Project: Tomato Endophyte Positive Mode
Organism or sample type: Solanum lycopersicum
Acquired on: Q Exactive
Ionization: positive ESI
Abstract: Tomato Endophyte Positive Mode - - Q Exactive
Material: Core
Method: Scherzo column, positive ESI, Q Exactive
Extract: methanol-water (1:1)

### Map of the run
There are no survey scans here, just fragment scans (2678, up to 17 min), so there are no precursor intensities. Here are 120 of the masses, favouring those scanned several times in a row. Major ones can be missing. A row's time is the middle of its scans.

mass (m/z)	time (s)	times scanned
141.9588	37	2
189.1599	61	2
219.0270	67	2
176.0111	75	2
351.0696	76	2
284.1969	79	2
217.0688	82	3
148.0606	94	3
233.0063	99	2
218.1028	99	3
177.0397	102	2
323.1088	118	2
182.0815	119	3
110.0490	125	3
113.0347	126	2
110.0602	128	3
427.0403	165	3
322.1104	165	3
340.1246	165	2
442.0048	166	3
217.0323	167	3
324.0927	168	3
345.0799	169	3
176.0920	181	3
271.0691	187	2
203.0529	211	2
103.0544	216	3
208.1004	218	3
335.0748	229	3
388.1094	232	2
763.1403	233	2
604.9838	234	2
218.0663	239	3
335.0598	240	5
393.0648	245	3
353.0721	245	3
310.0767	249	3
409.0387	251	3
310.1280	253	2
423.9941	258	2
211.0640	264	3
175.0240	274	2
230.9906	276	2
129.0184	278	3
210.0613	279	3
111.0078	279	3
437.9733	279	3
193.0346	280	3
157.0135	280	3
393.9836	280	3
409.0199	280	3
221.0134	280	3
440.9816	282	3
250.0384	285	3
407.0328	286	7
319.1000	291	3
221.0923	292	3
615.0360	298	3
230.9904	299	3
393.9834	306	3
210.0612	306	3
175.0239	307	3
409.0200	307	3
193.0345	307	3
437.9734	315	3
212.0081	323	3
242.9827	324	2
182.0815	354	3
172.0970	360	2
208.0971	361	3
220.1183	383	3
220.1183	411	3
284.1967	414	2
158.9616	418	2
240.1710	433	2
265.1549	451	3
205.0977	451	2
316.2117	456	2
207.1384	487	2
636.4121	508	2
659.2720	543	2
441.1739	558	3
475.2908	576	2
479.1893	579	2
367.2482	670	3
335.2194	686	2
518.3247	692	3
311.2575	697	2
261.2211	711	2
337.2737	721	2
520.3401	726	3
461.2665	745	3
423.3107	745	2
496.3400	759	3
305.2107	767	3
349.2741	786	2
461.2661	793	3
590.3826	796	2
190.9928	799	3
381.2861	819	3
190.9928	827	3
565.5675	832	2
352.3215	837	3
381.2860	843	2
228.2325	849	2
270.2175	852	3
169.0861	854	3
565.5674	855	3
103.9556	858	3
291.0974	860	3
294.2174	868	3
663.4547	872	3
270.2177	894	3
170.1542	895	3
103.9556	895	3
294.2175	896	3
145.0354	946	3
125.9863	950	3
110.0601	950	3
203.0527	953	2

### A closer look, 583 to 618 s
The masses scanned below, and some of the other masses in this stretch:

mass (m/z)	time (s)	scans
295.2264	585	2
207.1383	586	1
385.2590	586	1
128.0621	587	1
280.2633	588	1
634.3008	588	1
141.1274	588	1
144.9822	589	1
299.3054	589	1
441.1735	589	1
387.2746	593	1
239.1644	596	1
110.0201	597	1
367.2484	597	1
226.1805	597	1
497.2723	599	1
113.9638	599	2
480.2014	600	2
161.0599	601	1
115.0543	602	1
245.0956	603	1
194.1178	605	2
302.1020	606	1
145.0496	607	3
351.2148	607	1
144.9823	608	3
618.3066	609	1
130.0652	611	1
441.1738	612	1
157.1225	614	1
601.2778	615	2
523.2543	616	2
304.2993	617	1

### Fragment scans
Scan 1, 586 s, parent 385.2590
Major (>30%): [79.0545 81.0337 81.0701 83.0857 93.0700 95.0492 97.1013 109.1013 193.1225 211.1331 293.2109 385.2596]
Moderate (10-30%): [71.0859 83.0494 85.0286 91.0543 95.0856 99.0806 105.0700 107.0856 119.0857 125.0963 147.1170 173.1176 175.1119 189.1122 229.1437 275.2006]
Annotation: Peaks explained: 293.2109 C18H29O3+, 211.1331 C12H19O3+, 193.1225 C12H17O2+, 109.1013 C8H13+, 83.0857 C6H11+, 81.0337 C5H5O+. Composition C21H37O6+; not identified further. Confidence 0.98.

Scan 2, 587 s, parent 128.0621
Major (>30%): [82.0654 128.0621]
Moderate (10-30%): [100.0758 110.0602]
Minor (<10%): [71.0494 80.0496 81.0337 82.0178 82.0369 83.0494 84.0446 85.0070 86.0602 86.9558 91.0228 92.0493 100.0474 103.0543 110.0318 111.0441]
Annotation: Formula: undetermined. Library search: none.

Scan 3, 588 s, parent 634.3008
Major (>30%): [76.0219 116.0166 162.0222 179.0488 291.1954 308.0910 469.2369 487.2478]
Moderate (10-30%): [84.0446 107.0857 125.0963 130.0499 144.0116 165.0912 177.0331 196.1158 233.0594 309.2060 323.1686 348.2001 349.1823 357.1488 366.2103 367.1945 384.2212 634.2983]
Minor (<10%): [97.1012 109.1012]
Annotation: Assigned ions: 487.2478 C23H39N2O7S+, 291.1954 C18H27O3+, 162.0222 C5H8NO3S+, 76.0219 C2H6NS+. Ion C28H48N3O11S+, likely [M+H]+ of C28H47N3O11S; structure open. Confidence 0.76. Class: Carboxylic acids and derivatives.

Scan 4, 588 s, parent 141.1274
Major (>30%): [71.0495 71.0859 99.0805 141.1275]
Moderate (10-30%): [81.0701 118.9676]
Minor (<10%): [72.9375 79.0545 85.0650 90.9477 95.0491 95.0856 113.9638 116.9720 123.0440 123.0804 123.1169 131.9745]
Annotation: Composition C9H17O+; not identified further. Confidence 1.00.

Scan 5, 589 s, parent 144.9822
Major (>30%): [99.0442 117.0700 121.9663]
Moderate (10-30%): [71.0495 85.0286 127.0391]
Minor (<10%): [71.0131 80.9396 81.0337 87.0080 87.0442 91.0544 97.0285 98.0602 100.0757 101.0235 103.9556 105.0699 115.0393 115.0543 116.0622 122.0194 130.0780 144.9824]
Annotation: Likely inorganic or metal-containing ion. This scan alone may not settle the call. Confidence 0.78.

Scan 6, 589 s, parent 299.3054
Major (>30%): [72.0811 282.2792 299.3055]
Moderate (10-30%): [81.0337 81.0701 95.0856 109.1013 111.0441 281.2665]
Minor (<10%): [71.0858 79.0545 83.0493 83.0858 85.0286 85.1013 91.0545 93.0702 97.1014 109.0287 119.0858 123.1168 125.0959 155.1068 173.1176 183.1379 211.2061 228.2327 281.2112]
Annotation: Losses from the precursor: NH3 to 282.2792. Assigned ions: 282.2792 C18H36NO+, 109.1013 C8H13+, 72.0811 C4H10N+. Ion C18H39N2O+, likely [M+H]+ of C18H38N2O; structure open. Confidence 0.94. Class: Fatty Acyls.

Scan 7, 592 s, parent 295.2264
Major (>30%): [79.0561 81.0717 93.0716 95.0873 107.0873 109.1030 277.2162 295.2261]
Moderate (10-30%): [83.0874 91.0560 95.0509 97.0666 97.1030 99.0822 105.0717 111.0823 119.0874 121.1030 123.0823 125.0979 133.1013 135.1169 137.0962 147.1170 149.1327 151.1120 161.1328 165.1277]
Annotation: Losses from the precursor: H2O to 277.2162. Composition C18H31O3+; not identified further. This scan alone may not settle the call. Much of the strong signal is not assigned to this ion.

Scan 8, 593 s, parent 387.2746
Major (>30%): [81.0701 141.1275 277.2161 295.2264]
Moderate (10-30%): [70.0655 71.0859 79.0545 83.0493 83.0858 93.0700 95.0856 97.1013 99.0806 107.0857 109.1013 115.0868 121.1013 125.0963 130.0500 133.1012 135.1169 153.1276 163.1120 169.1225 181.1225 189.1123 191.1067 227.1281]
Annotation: Fragment formulas: 295.2264 C18H31O3+, 277.2161 C18H29O2+, 141.1275 C9H17O+, 81.0701 C6H9+. Formula C21H38O6 ([M+H]+), rings plus double bonds: 3. No structure assigned.

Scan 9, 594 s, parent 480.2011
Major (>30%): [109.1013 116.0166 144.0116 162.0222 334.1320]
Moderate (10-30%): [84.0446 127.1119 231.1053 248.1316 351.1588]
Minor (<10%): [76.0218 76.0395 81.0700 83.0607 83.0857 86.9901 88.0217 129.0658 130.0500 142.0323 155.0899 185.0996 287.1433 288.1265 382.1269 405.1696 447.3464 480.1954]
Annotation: Fragments: 162.0222 C5H8NO3S+, 109.1013 C8H13+. Ion C19H34N3O9S+, likely [M+H]+ of C19H33N3O9S; structure open. Confidence 0.97. Class: Carboxylic acids and derivatives.
Ranked candidates for C19H33N3O9S [M+H]+: CCCCCCC(SCC(NC(=O)CCC(N)C(=O)O)C(=O)NCC(=O)O)C(O)C(=O)O (in silico), p=0.11; NC(CCC(=O)NC(CSC(CCCCCCO)CC(=O)O)C(=O)NCC(=O)O)C(=O)O (in silico), p=0.04; not listed, p=0.85

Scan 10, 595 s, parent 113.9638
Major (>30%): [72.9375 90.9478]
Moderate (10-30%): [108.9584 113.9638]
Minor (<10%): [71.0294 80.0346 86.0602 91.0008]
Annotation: Likely iron adduct ion: FeC2H4NO+. Confidence 0.97.

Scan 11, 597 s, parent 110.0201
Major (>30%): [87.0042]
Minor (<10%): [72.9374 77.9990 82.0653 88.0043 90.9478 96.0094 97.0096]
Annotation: Likely inorganic or metal-containing ion. This scan alone may not settle the call. Confidence 0.90.

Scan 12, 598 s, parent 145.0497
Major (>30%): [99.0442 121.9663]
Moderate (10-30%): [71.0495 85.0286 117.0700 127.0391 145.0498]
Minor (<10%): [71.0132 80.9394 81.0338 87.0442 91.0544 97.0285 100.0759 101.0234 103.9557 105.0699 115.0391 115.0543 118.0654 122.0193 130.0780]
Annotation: Losses from the precursor: H2O to 127.0391, CH2O2 to 99.0442, C2H4O2 to 85.0286, C2H2O3 to 71.0495. Assigned product ions: 127.0391 C6H7O3+, 99.0442 C5H7O2+, 85.0286 C4H5O2+, 81.0338 C5H5O+, 71.0495 C4H7O+. Composition C6H9O4+; not identified further. Confidence 1.00.

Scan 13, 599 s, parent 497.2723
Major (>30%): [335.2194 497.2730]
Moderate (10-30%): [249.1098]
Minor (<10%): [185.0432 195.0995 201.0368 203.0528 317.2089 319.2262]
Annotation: Fragments: 335.2194 C18H32NaO4+, 249.1098 C12H18NaO4+, 203.0528 C6H12NaO6+. Ion C24H42NaO9+, likely [M+Na]+ of C24H42O9; structure open. Confidence 0.99.

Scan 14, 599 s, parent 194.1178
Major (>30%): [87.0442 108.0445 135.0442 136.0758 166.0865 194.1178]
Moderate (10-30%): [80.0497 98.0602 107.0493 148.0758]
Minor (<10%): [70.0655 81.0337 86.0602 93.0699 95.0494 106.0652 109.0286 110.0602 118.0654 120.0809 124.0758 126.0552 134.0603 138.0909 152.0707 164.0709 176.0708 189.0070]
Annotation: Losses from the precursor: C2H4 to 166.0865, C2H6O to 148.0758, C3H9N to 135.0442. Ion C11H16NO2+, likely [M+H]+ of C11H15NO2; structure open. Confidence 0.85.
Ranked candidates: isoproterenol, CC(C)NCC(O)c1ccc(O)c(O)c1 as [M+H-H2O]+, p=0.05; 2-phenyl-2-(propylamino)acetic acid, CCCNC(C(=O)O)c1ccccc1 as [M+H]+, p=0.05; 2-phenyl-2-(propan-2-ylamino)acetic acid, CC(C)NC(C(=O)O)c1ccccc1 as [M+H]+, p=0.03; not listed, p=0.87

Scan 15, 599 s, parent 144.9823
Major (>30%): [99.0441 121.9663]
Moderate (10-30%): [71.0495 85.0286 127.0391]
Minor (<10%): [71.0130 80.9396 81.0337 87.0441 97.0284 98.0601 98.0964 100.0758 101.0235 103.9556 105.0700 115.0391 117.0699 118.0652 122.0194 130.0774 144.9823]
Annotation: Likely inorganic or metal-containing ion. This scan alone may not settle the call. Confidence 0.78.

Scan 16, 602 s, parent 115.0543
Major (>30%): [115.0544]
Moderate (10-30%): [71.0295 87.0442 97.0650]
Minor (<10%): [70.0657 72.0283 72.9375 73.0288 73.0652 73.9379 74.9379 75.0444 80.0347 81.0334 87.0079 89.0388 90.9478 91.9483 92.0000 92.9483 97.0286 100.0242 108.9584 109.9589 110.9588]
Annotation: Ion formula probably C9H7+. Possibly formed in the source.

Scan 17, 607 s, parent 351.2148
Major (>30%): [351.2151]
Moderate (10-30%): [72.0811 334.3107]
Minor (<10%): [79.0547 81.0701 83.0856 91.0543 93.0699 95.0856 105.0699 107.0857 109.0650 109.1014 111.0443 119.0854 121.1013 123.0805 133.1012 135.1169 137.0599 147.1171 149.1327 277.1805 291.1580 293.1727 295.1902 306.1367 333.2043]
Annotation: Losses from the precursor: H2O to 333.2043. Ion formula probably C20H31O5+. This scan alone may not settle the call. Confidence 0.90.

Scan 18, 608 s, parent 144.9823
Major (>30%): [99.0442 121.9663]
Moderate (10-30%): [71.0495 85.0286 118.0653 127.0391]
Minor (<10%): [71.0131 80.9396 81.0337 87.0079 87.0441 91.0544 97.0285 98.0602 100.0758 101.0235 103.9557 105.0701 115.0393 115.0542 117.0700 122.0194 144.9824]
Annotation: Likely inorganic or metal-containing ion. This scan alone may not settle the call. Confidence 0.78.

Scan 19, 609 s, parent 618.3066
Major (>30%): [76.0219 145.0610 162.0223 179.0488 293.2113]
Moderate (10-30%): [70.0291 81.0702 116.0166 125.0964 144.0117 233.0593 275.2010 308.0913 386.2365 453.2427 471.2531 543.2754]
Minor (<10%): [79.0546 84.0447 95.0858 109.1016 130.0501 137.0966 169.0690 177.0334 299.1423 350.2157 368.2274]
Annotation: Losses from the precursor: C2H5NO2 to 543.2754. Peaks explained: 162.0223 C5H8NO3S+, 145.0610 C5H9N2O3+, 76.0219 C2H6NS+. Ion formula probably C28H48N3O10S+. Confidence 0.56.

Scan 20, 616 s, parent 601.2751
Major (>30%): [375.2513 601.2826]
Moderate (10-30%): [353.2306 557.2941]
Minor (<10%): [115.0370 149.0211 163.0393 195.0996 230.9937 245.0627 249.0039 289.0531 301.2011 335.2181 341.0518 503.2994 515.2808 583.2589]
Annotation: Candidate ion formulas, none certain: C27H47NaO11P+, score 0.32. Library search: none.

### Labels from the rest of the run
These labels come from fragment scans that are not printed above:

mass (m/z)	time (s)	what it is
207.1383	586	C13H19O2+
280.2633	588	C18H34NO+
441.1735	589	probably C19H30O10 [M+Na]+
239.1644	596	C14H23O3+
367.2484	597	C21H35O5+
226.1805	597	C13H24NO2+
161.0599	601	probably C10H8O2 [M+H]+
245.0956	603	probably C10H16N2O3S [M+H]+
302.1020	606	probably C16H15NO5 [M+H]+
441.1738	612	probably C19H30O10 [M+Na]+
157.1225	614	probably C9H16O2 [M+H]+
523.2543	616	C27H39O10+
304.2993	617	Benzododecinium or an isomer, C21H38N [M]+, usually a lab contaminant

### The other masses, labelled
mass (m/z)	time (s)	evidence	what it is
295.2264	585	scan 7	probably C18H31O3+ (the spectrum may be mixed)
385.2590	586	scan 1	C21H37O6+
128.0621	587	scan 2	unknown
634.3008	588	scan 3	probably C28H47N3O11S [M+H]+
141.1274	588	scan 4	C9H17O+
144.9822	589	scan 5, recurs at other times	probably an inorganic or metal-containing ion (perhaps background, or a peak's tail)
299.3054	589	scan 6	probably C18H38N2O [M+H]+
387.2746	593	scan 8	probably C21H38O6 [M+H]+
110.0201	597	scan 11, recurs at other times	probably an inorganic or metal-containing ion (perhaps background, or a peak's tail)
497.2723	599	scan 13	probably C24H42O9 [M+Na]+
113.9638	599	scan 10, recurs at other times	probably an iron adduct ion (perhaps background, or a peak's tail)
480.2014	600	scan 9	probably C19H33N3O9S [M+H]+
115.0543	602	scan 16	tentatively C9H7+
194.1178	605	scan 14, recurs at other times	probably C11H15NO2 [M+H]+ (perhaps background, or a peak's tail)
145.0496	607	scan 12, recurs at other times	C6H9O4+ (perhaps background, or a peak's tail)
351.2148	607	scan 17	tentatively C20H31O5+
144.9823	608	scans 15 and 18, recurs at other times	probably an inorganic or metal-containing ion (perhaps background, or a peak's tail)
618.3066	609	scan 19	tentatively C28H48N3O10S+
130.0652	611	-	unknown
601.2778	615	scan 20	unknown